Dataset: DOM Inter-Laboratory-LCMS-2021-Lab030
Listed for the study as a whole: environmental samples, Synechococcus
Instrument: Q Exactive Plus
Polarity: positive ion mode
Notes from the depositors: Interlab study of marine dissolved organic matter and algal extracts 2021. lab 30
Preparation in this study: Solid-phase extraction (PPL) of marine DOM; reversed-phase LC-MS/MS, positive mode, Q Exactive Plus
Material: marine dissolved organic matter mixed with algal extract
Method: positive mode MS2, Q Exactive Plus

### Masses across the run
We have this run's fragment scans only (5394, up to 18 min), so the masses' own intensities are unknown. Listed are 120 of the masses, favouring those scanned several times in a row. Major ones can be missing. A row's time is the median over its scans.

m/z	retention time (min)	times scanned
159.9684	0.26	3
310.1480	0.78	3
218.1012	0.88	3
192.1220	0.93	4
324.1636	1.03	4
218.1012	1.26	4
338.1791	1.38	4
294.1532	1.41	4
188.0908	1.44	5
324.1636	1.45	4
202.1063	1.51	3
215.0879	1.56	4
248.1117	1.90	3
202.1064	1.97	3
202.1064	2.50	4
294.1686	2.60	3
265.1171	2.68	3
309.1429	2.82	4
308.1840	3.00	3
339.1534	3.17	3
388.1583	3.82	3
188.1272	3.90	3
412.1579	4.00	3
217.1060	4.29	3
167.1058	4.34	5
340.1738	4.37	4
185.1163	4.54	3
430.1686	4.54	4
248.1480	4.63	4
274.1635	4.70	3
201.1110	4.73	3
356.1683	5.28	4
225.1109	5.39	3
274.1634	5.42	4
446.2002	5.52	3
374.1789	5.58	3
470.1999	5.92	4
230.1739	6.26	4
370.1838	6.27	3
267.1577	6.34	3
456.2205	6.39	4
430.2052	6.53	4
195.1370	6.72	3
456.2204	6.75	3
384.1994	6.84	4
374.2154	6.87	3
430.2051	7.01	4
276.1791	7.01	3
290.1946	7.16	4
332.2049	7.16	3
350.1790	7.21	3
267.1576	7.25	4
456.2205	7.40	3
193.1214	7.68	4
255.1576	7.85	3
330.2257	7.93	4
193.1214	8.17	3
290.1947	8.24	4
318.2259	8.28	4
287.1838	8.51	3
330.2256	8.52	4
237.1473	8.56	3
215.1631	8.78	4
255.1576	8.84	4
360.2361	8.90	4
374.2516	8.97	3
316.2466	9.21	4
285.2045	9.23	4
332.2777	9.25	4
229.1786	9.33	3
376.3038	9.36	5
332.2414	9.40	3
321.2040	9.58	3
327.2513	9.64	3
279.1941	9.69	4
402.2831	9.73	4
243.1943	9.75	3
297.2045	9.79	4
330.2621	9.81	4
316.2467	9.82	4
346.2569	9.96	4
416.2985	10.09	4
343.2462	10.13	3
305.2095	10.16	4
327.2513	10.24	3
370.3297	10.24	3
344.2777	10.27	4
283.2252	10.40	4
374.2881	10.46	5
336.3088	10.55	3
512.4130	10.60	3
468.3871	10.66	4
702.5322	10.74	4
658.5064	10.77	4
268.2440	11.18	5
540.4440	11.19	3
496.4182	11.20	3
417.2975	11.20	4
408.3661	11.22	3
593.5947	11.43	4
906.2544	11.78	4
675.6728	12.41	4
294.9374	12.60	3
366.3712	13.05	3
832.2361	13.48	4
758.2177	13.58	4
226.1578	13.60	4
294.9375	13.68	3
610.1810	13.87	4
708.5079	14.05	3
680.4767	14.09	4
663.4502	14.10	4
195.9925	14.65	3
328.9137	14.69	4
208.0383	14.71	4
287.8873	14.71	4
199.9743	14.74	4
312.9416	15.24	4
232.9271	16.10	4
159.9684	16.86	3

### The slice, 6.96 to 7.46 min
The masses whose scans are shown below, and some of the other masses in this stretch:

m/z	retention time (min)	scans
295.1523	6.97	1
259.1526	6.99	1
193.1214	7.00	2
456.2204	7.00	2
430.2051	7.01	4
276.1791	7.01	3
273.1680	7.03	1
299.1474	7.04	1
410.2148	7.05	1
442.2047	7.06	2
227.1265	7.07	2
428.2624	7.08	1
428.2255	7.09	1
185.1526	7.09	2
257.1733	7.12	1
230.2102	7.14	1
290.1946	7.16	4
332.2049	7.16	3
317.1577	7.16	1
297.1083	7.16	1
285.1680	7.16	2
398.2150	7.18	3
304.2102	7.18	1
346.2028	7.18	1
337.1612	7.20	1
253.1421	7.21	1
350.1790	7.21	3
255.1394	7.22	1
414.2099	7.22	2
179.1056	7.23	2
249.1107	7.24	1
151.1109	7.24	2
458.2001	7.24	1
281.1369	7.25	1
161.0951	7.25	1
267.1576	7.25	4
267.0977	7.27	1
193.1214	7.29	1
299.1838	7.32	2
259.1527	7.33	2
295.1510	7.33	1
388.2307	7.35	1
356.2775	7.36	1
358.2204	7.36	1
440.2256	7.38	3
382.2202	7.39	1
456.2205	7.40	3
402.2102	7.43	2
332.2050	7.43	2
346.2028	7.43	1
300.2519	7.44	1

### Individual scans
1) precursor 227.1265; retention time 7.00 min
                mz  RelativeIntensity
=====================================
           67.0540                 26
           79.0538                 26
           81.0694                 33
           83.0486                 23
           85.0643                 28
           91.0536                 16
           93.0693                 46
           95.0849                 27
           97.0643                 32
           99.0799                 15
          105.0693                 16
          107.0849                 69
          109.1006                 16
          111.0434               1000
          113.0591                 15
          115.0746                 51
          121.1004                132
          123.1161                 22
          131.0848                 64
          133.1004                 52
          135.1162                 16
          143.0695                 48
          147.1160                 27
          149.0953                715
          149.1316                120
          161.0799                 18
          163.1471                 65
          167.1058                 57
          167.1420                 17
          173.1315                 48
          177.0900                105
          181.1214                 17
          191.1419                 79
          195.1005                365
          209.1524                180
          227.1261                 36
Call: Ion C12H19O4+, likely [M+H]+ of C12H18O4; structure open.
Peak formulas, by exact mass: 93.0693 = C7H9+ | 107.0849 = C8H11+ | 111.0434 = C6H7O2+ | 115.0746 = C6H11O2+ | 121.1004 = C9H13+ | 131.0848 = C10H11+ | 133.1004 = C10H13+ | 143.0695 = C7H11O3+ | 149.0953 = C10H13O+ | 149.1316 = C11H17+ | 167.1058 = C10H15O2+ | 177.0900 = C11H13O2+ | 195.1005 = C11H15O3+ | 227.1261 = C12H19O4+ (precursor)

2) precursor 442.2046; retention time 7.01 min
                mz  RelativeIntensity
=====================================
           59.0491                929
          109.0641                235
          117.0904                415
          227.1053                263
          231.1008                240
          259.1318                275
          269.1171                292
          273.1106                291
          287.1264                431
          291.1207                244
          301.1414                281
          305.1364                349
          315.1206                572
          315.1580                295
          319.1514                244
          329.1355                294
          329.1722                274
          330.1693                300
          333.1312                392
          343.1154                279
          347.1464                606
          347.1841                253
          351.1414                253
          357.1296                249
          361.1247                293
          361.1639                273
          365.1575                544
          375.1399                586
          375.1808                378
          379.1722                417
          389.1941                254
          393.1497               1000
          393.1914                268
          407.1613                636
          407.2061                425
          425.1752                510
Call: Ion C21H32NO9+, likely [M+NH4]+ of C21H28O9; structure open.
Peak formulas, by exact mass: 59.0491 = C3H7O+ | 109.0641 = C7H9O+ | 117.0904 = C6H13O2+ | 227.1053 = C15H15O2+ | 231.1008 = C14H15O3+ | 259.1318 = C16H19O3+ | 291.1207 = C16H19O5+ | 301.1414 = C18H21O4+ | 305.1364 = C17H21O5+ | 315.1206 = C18H19O5+ | 315.1580 = C19H23O4+ | 319.1514 = C18H23O5+ | 329.1722 = C20H25O4+ | 333.1312 = C18H21O6+ | 343.1154 = C19H19O6+ | 347.1464 = C19H23O6+ | 347.1841 = C20H27O5+ | 351.1414 = C18H23O7+ | 365.1575 = C19H25O7+ | 379.1722 = C20H27O7+

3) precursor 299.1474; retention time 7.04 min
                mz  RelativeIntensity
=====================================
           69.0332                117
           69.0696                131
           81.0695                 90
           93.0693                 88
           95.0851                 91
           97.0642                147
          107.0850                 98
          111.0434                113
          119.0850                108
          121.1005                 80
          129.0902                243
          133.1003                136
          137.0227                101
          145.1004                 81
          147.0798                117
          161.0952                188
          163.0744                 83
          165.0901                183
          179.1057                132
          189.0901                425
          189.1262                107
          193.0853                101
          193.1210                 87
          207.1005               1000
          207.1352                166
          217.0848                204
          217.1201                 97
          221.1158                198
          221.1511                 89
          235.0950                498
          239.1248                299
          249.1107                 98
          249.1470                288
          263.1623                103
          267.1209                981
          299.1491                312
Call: Ion C15H23O6+, likely [M+H]+ of C15H22O6; structure open.
Peak formulas, by exact mass: 69.0332 = C4H5O+ | 69.0696 = C5H9+ | 81.0695 = C6H9+ | 93.0693 = C7H9+ | 95.0851 = C7H11+ | 97.0642 = C6H9O+ | 107.0850 = C8H11+ | 111.0434 = C6H7O2+ | 119.0850 = C9H11+ | 121.1005 = C9H13+ | 129.0902 = C7H13O2+ | 133.1003 = C10H13+ | 137.0227 = C7H5O3+ | 145.1004 = C11H13+ | 147.0798 = C10H11O+ | 161.0952 = C11H13O+ | 163.0744 = C10H11O2+ | 165.0901 = C10H13O2+ | 179.1057 = C11H15O2+ | 189.0901 = C12H13O2+ | 189.1262 = C13H17O+ | 193.0853 = C11H13O3+ | 193.1210 = C12H17O2+ | 207.1005 = C12H15O3+ | 217.0848 = C13H13O3+ | 217.1201 = C14H17O2+ | 221.1158 = C13H17O3+ | 235.0950 = C13H15O4+ | 249.1107 = C14H17O4+ | 267.1209 = C14H19O5+ | 299.1491 = C15H23O6+ (precursor)

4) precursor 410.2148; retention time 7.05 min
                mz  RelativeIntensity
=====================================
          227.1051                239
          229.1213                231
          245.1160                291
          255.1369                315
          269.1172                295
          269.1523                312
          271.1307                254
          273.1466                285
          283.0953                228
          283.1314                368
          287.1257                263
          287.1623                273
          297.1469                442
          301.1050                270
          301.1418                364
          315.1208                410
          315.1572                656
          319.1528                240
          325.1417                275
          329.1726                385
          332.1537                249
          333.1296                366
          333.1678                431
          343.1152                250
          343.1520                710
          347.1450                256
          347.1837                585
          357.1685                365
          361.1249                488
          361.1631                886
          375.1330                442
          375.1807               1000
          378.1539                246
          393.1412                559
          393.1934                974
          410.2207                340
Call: Ion C21H32NO7+, likely [M+NH4]+ of C21H28O7; structure open.
Peak formulas, by exact mass: 229.1213 = C15H17O2+ | 245.1160 = C15H17O3+ | 269.1523 = C18H21O2+ | 273.1466 = C17H21O3+ | 283.1314 = C18H19O3+ | 287.1623 = C18H23O3+ | 297.1469 = C19H21O3+ | 301.1418 = C18H21O4+ | 315.1208 = C18H19O5+ | 315.1572 = C19H23O4+ | 319.1528 = C18H23O5+ | 325.1417 = C20H21O4+ | 329.1726 = C20H25O4+ | 333.1678 = C19H25O5+ | 343.1520 = C20H23O5+ | 347.1837 = C20H27O5+ | 357.1685 = C21H25O5+ | 361.1631 = C20H25O6+

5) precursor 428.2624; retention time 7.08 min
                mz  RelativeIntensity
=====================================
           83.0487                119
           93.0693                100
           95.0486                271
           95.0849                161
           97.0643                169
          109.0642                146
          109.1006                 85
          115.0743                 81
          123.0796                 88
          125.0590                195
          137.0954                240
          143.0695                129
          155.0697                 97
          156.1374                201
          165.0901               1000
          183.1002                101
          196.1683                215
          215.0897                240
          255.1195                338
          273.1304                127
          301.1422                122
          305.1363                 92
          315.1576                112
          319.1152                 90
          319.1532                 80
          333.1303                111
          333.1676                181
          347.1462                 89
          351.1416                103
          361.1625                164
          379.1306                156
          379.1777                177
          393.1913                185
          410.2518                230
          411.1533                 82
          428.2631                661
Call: Best ion formula, uncertain: C22H38NO7+.
Peak formulas, by exact mass: 83.0487 = C5H7O+ | 93.0693 = C7H9+ | 95.0486 = C6H7O+ | 95.0849 = C7H11+ | 97.0643 = C6H9O+ | 109.0642 = C7H9O+ | 109.1006 = C8H13+ | 115.0743 = C6H11O2+ | 123.0796 = C8H11O+ | 125.0590 = C7H9O2+ | 137.0954 = C9H13O+ | 143.0695 = C7H11O3+ | 155.0697 = C8H11O3+ | 156.1374 = C9H18NO+ | 165.0901 = C10H13O2+ | 183.1002 = C10H15O3+ | 196.1683 = C12H22NO+ | 215.0897 = C10H15O5+ | 315.1576 = C19H23O4+ | 333.1676 = C19H25O5+ | 410.2518 = C22H36NO6+ | 428.2631 = C22H38NO7+ (precursor)

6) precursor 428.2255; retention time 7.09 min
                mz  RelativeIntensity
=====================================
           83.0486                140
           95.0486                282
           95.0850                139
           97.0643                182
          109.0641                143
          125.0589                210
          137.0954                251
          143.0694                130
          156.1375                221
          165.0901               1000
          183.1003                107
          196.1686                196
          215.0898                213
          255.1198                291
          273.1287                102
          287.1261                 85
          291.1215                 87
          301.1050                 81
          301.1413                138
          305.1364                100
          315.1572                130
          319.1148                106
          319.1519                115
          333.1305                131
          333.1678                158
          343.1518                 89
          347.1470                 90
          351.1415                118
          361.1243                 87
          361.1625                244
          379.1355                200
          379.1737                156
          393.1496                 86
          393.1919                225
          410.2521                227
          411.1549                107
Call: Best ion formula, uncertain: C21H34NO8+.
Peak formulas, by exact mass: 83.0486 = C5H7O+ | 95.0486 = C6H7O+ | 95.0850 = C7H11+ | 97.0643 = C6H9O+ | 109.0641 = C7H9O+ | 125.0589 = C7H9O2+ | 137.0954 = C9H13O+ | 143.0694 = C7H11O3+ | 156.1375 = C9H18NO+ | 165.0901 = C10H13O2+ | 183.1003 = C10H15O3+ | 196.1686 = C12H22NO+ | 215.0898 = C10H15O5+ | 301.1413 = C18H21O4+ | 315.1572 = C19H23O4+ | 319.1519 = C18H23O5+ | 333.1305 = C18H21O6+ | 333.1678 = C19H25O5+ | 343.1518 = C20H23O5+ | 347.1470 = C19H23O6+ | 351.1415 = C18H23O7+ | 361.1625 = C20H25O6+ | 379.1737 = C20H27O7+

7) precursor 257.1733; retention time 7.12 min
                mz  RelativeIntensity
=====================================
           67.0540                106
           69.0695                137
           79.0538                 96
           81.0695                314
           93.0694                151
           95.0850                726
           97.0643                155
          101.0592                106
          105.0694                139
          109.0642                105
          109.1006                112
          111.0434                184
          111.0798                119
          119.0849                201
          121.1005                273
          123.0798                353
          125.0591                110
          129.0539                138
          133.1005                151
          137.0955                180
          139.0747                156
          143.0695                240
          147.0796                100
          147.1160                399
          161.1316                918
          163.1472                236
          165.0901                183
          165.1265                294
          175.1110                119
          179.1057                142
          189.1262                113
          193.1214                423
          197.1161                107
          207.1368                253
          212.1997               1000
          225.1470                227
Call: Ion C14H25O4+, likely [M+H]+ of C14H24O4; structure open.
Peak formulas, by exact mass: 67.0540 = C5H7+ | 69.0695 = C5H9+ | 79.0538 = C6H7+ | 81.0695 = C6H9+ | 93.0694 = C7H9+ | 95.0850 = C7H11+ | 97.0643 = C6H9O+ | 101.0592 = C5H9O2+ | 105.0694 = C8H9+ | 109.0642 = C7H9O+ | 109.1006 = C8H13+ | 111.0434 = C6H7O2+ | 111.0798 = C7H11O+ | 119.0849 = C9H11+ | 121.1005 = C9H13+ | 123.0798 = C8H11O+ | 125.0591 = C7H9O2+ | 129.0539 = C6H9O3+ | 133.1005 = C10H13+ | 137.0955 = C9H13O+ | 139.0747 = C8H11O2+ | 143.0695 = C7H11O3+ | 147.1160 = C11H15+ | 161.1316 = C12H17+ | 163.1472 = C12H19+ | 165.1265 = C11H17O+ | 175.1110 = C12H15O+ | 179.1057 = C11H15O2+ | 189.1262 = C13H17O+ | 193.1214 = C12H17O2+ | 197.1161 = C11H17O3+ | 207.1368 = C13H19O2+ | 225.1470 = C13H21O3+

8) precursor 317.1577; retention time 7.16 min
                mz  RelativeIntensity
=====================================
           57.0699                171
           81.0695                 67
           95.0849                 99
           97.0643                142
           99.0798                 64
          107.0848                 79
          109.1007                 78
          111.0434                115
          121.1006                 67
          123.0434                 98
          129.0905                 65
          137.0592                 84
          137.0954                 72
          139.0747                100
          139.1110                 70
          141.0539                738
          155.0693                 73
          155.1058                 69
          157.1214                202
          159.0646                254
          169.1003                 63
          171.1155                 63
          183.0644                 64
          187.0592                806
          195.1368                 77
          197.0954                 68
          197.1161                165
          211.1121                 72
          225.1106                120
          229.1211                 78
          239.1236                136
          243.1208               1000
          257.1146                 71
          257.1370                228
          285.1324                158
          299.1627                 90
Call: Ion C15H25O7+, likely [M+H]+ of C15H24O7; structure open.
Peak formulas, by exact mass: 57.0699 = C4H9+ | 81.0695 = C6H9+ | 95.0849 = C7H11+ | 97.0643 = C6H9O+ | 99.0798 = C6H11O+ | 107.0848 = C8H11+ | 109.1007 = C8H13+ | 111.0434 = C6H7O2+ | 121.1006 = C9H13+ | 123.0434 = C7H7O2+ | 129.0905 = C7H13O2+ | 137.0592 = C8H9O2+ | 137.0954 = C9H13O+ | 139.0747 = C8H11O2+ | 139.1110 = C9H15O+ | 141.0539 = C7H9O3+ | 155.0693 = C8H11O3+ | 155.1058 = C9H15O2+ | 157.1214 = C9H17O2+ | 159.0646 = C7H11O4+ | 169.1003 = C13H13+ | 171.1155 = C13H15+ | 183.0644 = C9H11O4+ | 187.0592 = C8H11O5+ | 195.1368 = C12H19O2+ | 197.0954 = C14H13O+ | 197.1161 = C11H17O3+ | 225.1106 = C12H17O4+ | 243.1208 = C12H19O5+ | 257.1370 = C13H21O5+ | 285.1324 = C14H21O6+

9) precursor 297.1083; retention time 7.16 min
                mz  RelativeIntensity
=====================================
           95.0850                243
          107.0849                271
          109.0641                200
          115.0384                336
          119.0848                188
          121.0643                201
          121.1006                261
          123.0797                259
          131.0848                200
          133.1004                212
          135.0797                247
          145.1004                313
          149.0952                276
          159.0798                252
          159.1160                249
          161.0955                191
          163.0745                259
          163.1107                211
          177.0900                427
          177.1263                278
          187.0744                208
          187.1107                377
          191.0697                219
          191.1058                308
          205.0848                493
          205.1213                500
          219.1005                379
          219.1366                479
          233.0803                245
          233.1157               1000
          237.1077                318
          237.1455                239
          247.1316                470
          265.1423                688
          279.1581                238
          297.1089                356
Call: Ion C13H22KO5+, likely [M+K]+ of C13H22O5; structure open. This ion alone may not settle the call.
Peak formulas, by exact mass: 95.0850 = C7H11+ | 107.0849 = C8H11+ | 109.0641 = C7H9O+ | 115.0384 = C5H7O3+ | 119.0848 = C9H11+ | 121.0643 = C8H9O+ | 121.1006 = C9H13+ | 123.0797 = C8H11O+ | 131.0848 = C10H11+ | 133.1004 = C10H13+ | 135.0797 = C9H11O+ | 145.1004 = C11H13+ | 149.0952 = C10H13O+ | 159.0798 = C11H11O+ | 159.1160 = C12H15+ | 161.0955 = C11H13O+ | 163.0745 = C10H11O2+ | 163.1107 = C11H15O+ | 177.0900 = C11H13O2+ | 177.1263 = C12H17O+ | 187.1107 = C13H15O+ | 191.1058 = C12H15O2+ | 205.1213 = C13H17O2+ | 297.1089 = C13H22KO5+ (precursor)

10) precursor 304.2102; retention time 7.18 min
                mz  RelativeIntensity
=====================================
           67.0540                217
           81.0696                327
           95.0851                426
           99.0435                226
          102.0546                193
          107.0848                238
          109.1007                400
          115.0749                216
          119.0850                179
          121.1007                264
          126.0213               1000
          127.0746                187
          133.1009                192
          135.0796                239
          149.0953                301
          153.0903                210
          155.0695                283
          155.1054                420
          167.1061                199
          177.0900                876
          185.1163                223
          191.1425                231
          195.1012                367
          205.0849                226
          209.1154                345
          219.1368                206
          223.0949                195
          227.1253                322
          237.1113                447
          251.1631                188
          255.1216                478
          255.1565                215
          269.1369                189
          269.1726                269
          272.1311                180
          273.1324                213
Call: Best ion formula, uncertain: C15H30NO5+. This ion alone may not settle the call.
Peak formulas, by exact mass: 67.0540 = C5H7+ | 81.0696 = C6H9+ | 95.0851 = C7H11+ | 99.0435 = C5H7O2+ | 102.0546 = C4H8NO2+ | 107.0848 = C8H11+ | 109.1007 = C8H13+ | 115.0749 = C6H11O2+ | 119.0850 = C9H11+ | 121.1007 = C9H13+ | 127.0746 = C7H11O2+ | 133.1009 = C10H13+ | 135.0796 = C9H11O+ | 149.0953 = C10H13O+ | 153.0903 = C9H13O2+ | 155.0695 = C8H11O3+ | 155.1054 = C9H15O2+ | 167.1061 = C10H15O2+ | 185.1163 = C10H17O3+ | 191.1425 = C13H19O+ | 209.1154 = C12H17O3+ | 219.1368 = C14H19O2+ | 251.1631 = C15H23O3+ | 269.1726 = C15H25O4+

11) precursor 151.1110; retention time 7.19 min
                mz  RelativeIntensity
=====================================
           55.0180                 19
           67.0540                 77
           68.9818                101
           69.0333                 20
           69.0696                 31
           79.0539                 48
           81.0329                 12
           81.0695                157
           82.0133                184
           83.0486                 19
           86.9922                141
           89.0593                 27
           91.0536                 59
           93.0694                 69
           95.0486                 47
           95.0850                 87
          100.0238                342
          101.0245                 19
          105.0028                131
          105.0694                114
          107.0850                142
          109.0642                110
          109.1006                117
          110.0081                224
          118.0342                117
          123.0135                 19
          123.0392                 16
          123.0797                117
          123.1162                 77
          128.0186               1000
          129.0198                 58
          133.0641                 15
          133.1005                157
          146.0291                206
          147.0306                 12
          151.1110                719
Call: Ion formula C10H15O+; adduct and structure open. Some main peaks are unassigned, so the spectrum may be mixed.

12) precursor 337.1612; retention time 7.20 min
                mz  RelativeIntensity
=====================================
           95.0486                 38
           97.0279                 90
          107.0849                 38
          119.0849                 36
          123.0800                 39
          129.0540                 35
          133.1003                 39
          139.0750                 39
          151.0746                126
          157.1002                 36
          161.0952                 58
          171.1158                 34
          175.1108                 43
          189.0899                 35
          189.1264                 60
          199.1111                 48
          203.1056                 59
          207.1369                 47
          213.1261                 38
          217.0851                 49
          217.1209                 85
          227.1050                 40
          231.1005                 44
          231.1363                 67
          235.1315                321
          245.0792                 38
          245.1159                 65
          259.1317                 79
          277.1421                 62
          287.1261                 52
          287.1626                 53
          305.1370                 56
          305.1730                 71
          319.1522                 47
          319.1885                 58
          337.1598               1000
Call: Ion C16H26NaO6+, likely [M+Na]+ of C16H26O6; structure open. This ion alone may not settle the call.
Peak formulas, by exact mass: 95.0486 = C6H7O+ | 97.0279 = C5H5O2+ | 107.0849 = C8H11+ | 119.0849 = C9H11+ | 123.0800 = C8H11O+ | 129.0540 = C6H9O3+ | 133.1003 = C10H13+ | 139.0750 = C8H11O2+ | 151.0746 = C9H11O2+ | 157.1002 = C12H13+ | 161.0952 = C11H13O+ | 171.1158 = C13H15+ | 175.1108 = C12H15O+ | 189.1264 = C13H17O+ | 199.1111 = C14H15O+ | 203.1056 = C13H15O2+ | 207.1369 = C13H19O2+ | 213.1261 = C15H17O+ | 217.0851 = C13H13O3+ | 217.1209 = C14H17O2+ | 227.1050 = C15H15O2+ | 231.1005 = C14H15O3+ | 231.1363 = C15H19O2+ | 235.1315 = C14H19O3+ | 245.1159 = C15H17O3+ | 259.1317 = C16H19O3+ | 277.1421 = C16H21O4+ | 337.1598 = C16H26NaO6+ (precursor)

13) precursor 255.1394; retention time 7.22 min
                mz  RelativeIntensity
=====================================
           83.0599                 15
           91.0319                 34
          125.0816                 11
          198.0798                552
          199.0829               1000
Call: Best ion formula, uncertain: C14H21O4+. What was isolated is the M+2 isotope of that ion.

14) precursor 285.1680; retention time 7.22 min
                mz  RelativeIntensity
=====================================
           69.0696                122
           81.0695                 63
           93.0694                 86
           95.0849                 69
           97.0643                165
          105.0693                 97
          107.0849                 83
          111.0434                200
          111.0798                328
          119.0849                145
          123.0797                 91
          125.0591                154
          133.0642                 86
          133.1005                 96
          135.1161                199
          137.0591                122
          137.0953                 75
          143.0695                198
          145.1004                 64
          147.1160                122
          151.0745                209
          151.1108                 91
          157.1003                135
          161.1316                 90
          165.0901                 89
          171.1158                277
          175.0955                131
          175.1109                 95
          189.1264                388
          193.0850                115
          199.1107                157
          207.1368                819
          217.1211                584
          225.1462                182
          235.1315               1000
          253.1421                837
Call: Tentatively the lipid FA 14:3;O3 methyl ester (C15H24O5, [M+H]+).
Peak formulas, by exact mass: 69.0696 = C5H9+ | 81.0695 = C6H9+ | 93.0694 = C7H9+ | 95.0849 = C7H11+ | 97.0643 = C6H9O+ | 105.0693 = C8H9+ | 107.0849 = C8H11+ | 111.0434 = C6H7O2+ | 111.0798 = C7H11O+ | 119.0849 = C9H11+ | 123.0797 = C8H11O+ | 125.0591 = C7H9O2+ | 133.0642 = C9H9O+ | 133.1005 = C10H13+ | 135.1161 = C10H15+ | 137.0591 = C8H9O2+ | 137.0953 = C9H13O+ | 143.0695 = C7H11O3+ | 145.1004 = C11H13+ | 147.1160 = C11H15+ | 151.0745 = C9H11O2+ | 151.1108 = C10H15O+ | 157.1003 = C12H13+ | 161.1316 = C12H17+ | 165.0901 = C10H13O2+ | 171.1158 = C13H15+ | 175.0955 = C8H15O4+ | 175.1109 = C12H15O+ | 189.1264 = C13H17O+ | 199.1107 = C14H15O+ | 207.1368 = C13H19O2+ | 217.1211 = C14H17O2+ | 235.1315 = C14H19O3+ | 253.1421 = C14H21O4+

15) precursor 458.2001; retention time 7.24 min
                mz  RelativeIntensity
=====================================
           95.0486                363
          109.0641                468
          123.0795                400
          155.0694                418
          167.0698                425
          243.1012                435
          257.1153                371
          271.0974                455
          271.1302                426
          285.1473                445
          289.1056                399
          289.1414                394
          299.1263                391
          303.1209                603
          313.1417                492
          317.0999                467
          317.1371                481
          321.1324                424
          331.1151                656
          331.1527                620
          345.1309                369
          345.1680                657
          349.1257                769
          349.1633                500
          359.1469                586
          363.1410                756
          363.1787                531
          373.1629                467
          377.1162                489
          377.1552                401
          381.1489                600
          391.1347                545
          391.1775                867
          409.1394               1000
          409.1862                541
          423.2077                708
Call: Ion C21H32NO10+, likely [M+NH4]+ of C21H28O10; structure open.
Peak formulas, by exact mass: 95.0486 = C6H7O+ | 109.0641 = C7H9O+ | 123.0795 = C8H11O+ | 155.0694 = C8H11O3+ | 167.0698 = C9H11O3+ | 285.1473 = C18H21O3+ | 289.1414 = C17H21O4+ | 299.1263 = C18H19O4+ | 313.1417 = C19H21O4+ | 317.1371 = C18H21O5+ | 321.1324 = C17H21O6+ | 331.1151 = C18H19O6+ | 331.1527 = C19H23O5+ | 345.1309 = C19H21O6+ | 345.1680 = C20H25O5+ | 349.1257 = C18H21O7+ | 349.1633 = C19H25O6+ | 359.1469 = C20H23O6+ | 363.1410 = C19H23O7+ | 363.1787 = C20H27O6+

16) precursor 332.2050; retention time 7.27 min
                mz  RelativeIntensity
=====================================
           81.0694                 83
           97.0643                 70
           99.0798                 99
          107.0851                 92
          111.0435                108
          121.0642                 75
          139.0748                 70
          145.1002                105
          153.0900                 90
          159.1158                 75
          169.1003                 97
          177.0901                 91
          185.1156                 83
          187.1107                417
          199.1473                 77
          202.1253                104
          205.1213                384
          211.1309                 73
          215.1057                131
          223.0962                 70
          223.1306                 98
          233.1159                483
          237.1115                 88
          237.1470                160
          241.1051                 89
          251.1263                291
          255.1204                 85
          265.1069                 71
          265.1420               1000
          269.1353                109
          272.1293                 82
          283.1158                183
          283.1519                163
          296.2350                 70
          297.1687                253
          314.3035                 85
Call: Appears at about the same time as scan 12, and together they fit one molecule, C16H26O6, as [M+Na]+ there and [M+NH4]+ here. So this ion is probably C16H30NO6+.
Peak formulas, by exact mass: 81.0694 = C6H9+ | 97.0643 = C6H9O+ | 99.0798 = C6H11O+ | 107.0851 = C8H11+ | 111.0435 = C6H7O2+ | 121.0642 = C8H9O+ | 139.0748 = C8H11O2+ | 145.1002 = C11H13+ | 153.0900 = C9H13O2+ | 159.1158 = C12H15+ | 169.1003 = C13H13+ | 177.0901 = C11H13O2+ | 185.1156 = C10H17O3+ | 187.1107 = C13H15O+ | 199.1473 = C15H19+ | 205.1213 = C13H17O2+ | 211.1309 = C12H19O3+ | 215.1057 = C14H15O2+ | 233.1159 = C14H17O3+ | 237.1115 = C13H17O4+ | 237.1470 = C14H21O3+ | 251.1263 = C14H19O4+ | 255.1204 = C13H19O5+ | 265.1420 = C15H21O4+ | 283.1519 = C15H23O5+ | 297.1687 = C16H25O5+

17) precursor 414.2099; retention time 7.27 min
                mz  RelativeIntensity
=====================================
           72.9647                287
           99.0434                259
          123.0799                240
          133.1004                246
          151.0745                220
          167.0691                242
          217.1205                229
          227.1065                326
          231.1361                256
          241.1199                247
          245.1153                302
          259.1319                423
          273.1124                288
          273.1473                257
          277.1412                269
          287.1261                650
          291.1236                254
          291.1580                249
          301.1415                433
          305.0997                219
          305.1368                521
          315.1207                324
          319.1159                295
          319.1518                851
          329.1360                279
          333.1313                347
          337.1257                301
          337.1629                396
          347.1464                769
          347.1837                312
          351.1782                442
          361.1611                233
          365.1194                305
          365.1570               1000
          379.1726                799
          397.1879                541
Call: Ion C20H32NO8+, likely [M+NH4]+ of C20H28O8; structure open.
Peak formulas, by exact mass: 99.0434 = C5H7O2+ | 123.0799 = C8H11O+ | 133.1004 = C10H13+ | 151.0745 = C9H11O2+ | 167.0691 = C9H11O3+ | 217.1205 = C14H17O2+ | 231.1361 = C15H19O2+ | 273.1473 = C17H21O3+ | 277.1412 = C16H21O4+ | 287.1261 = C17H19O4+ | 291.1580 = C17H23O4+ | 301.1415 = C18H21O4+ | 305.1368 = C17H21O5+ | 315.1207 = C18H19O5+ | 319.1159 = C17H19O6+ | 319.1518 = C18H23O5+ | 329.1360 = C19H21O5+ | 333.1313 = C18H21O6+ | 337.1257 = C17H21O7+ | 337.1629 = C18H25O6+ | 347.1464 = C19H23O6+ | 351.1782 = C19H27O6+ | 365.1570 = C19H25O7+ | 379.1726 = C20H27O7+

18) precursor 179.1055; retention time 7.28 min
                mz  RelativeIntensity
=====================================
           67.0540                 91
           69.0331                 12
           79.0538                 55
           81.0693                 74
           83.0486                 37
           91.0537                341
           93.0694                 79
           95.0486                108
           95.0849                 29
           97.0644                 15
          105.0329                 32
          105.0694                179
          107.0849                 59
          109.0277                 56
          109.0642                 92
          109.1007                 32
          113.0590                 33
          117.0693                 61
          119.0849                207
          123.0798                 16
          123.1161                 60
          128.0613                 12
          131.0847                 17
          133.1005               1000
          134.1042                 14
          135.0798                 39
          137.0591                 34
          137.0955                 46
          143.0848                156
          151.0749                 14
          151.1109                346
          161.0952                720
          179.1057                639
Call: Ion formula C11H15O2+; adduct and structure open.
Peak formulas, by exact mass: 67.0540 = C5H7+ | 79.0538 = C6H7+ | 81.0693 = C6H9+ | 91.0537 = C7H7+ | 93.0694 = C7H9+ | 95.0486 = C6H7O+ | 105.0694 = C8H9+ | 107.0849 = C8H11+ | 109.0277 = C6H5O2+ | 109.0642 = C7H9O+ | 117.0693 = C9H9+ | 119.0849 = C9H11+ | 123.1161 = C9H15+ | 133.1005 = C10H13+ | 137.0955 = C9H13O+ | 143.0848 = C11H11+ | 151.1109 = C10H15O+ | 161.0952 = C11H13O+ | 179.1057 = C11H15O2+ (precursor)

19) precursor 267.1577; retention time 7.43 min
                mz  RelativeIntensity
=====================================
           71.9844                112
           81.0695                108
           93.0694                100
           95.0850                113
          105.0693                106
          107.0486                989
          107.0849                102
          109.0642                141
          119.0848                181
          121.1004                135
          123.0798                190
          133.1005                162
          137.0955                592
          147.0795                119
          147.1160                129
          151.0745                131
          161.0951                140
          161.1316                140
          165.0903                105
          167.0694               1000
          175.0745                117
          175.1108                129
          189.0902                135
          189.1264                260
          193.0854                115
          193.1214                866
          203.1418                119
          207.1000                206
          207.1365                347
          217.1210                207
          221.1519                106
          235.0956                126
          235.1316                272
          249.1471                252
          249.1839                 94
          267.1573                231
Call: Ion formula C15H23O4+; adduct and structure open.
Peak formulas, by exact mass: 81.0695 = C6H9+ | 93.0694 = C7H9+ | 95.0850 = C7H11+ | 105.0693 = C8H9+ | 107.0486 = C7H7O+ | 107.0849 = C8H11+ | 109.0642 = C7H9O+ | 119.0848 = C9H11+ | 121.1004 = C9H13+ | 123.0798 = C8H11O+ | 133.1005 = C10H13+ | 137.0955 = C9H13O+ | 147.0795 = C10H11O+ | 147.1160 = C11H15+ | 151.0745 = C9H11O2+ | 161.0951 = C11H13O+ | 161.1316 = C12H17+ | 165.0903 = C10H13O2+ | 167.0694 = C9H11O3+ | 175.1108 = C12H15O+ | 189.0902 = C12H13O2+ | 189.1264 = C13H17O+ | 193.0854 = C11H13O3+ | 193.1214 = C12H17O2+ | 203.1418 = C14H19O+ | 207.1000 = C12H15O3+ | 207.1365 = C13H19O2+ | 217.1210 = C14H17O2+ | 221.1519 = C14H21O2+ | 235.1316 = C14H19O3+ | 249.1471 = C15H21O3+ | 267.1573 = C15H23O4+ (precursor)

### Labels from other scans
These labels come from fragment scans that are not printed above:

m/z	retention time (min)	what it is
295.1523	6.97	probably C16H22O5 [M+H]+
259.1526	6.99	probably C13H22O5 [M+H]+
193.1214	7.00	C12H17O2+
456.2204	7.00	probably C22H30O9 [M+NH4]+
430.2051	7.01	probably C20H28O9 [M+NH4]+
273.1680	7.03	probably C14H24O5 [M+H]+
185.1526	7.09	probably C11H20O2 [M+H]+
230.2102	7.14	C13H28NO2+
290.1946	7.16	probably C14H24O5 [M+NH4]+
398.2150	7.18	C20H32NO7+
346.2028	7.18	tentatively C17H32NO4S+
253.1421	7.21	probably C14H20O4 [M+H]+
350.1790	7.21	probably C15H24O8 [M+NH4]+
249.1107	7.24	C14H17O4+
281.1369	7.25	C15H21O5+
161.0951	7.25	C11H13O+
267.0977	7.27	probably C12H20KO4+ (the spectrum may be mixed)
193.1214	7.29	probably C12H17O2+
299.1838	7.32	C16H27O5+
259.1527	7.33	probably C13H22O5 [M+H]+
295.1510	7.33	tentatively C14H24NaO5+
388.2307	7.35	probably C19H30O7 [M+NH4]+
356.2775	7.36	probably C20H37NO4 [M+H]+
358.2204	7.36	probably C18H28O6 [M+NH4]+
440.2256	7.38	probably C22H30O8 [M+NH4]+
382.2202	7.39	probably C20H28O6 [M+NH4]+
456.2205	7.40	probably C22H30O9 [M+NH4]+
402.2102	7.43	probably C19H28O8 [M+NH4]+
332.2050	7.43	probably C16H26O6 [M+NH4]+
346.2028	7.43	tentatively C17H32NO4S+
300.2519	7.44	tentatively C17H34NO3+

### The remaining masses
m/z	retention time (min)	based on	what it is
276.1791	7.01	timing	probably [M+NH4]+ of the molecule that gives 259.1526 (C13H22O5)
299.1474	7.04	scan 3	probably C15H22O6 [M+H]+
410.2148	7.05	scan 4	probably C21H28O7 [M+NH4]+
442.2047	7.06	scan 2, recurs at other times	probably C21H28O9 [M+NH4]+ (perhaps background, or a peak's tail)
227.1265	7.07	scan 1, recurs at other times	probably C12H18O4 [M+H]+ (perhaps background, or a peak's tail)
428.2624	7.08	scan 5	tentatively C22H38NO7+
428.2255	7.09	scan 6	tentatively C21H34NO8+
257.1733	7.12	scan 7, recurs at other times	probably C14H24O4 [M+H]+ (perhaps background, or a peak's tail)
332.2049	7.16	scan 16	probably C16H26O6 [M+NH4]+
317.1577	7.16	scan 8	probably C15H24O7 [M+H]+
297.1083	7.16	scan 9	probably C13H22O5 [M+K]+
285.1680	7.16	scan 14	tentatively FA 14:3;O3 methyl ester, C15H24O5 [M+H]+
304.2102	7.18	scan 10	tentatively C15H30NO5+
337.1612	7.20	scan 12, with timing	probably [M+Na]+ of the molecule that gives 332.2049 (C16H26O6)
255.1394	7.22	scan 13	perhaps an isotope peak of C14H21O4+
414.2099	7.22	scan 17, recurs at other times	probably C20H28O8 [M+NH4]+ (perhaps background, or a peak's tail)
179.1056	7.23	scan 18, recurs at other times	C11H15O2+ (perhaps background, or a peak's tail)
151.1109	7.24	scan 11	probably C10H15O+ (the spectrum may be mixed)
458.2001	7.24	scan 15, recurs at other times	probably C21H28O10 [M+NH4]+ (perhaps background, or a peak's tail)
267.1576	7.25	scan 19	C15H23O4+

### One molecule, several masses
- At 6.99 min, 2 masses probably come from one molecule, C13H22O5: 259.1526 [M+H]+ and 276.1791 [M+NH4]+.
- At 7.16 min, 2 masses probably come from one molecule, C16H26O6: 332.2049 [M+NH4]+ and 337.1612 [M+Na]+.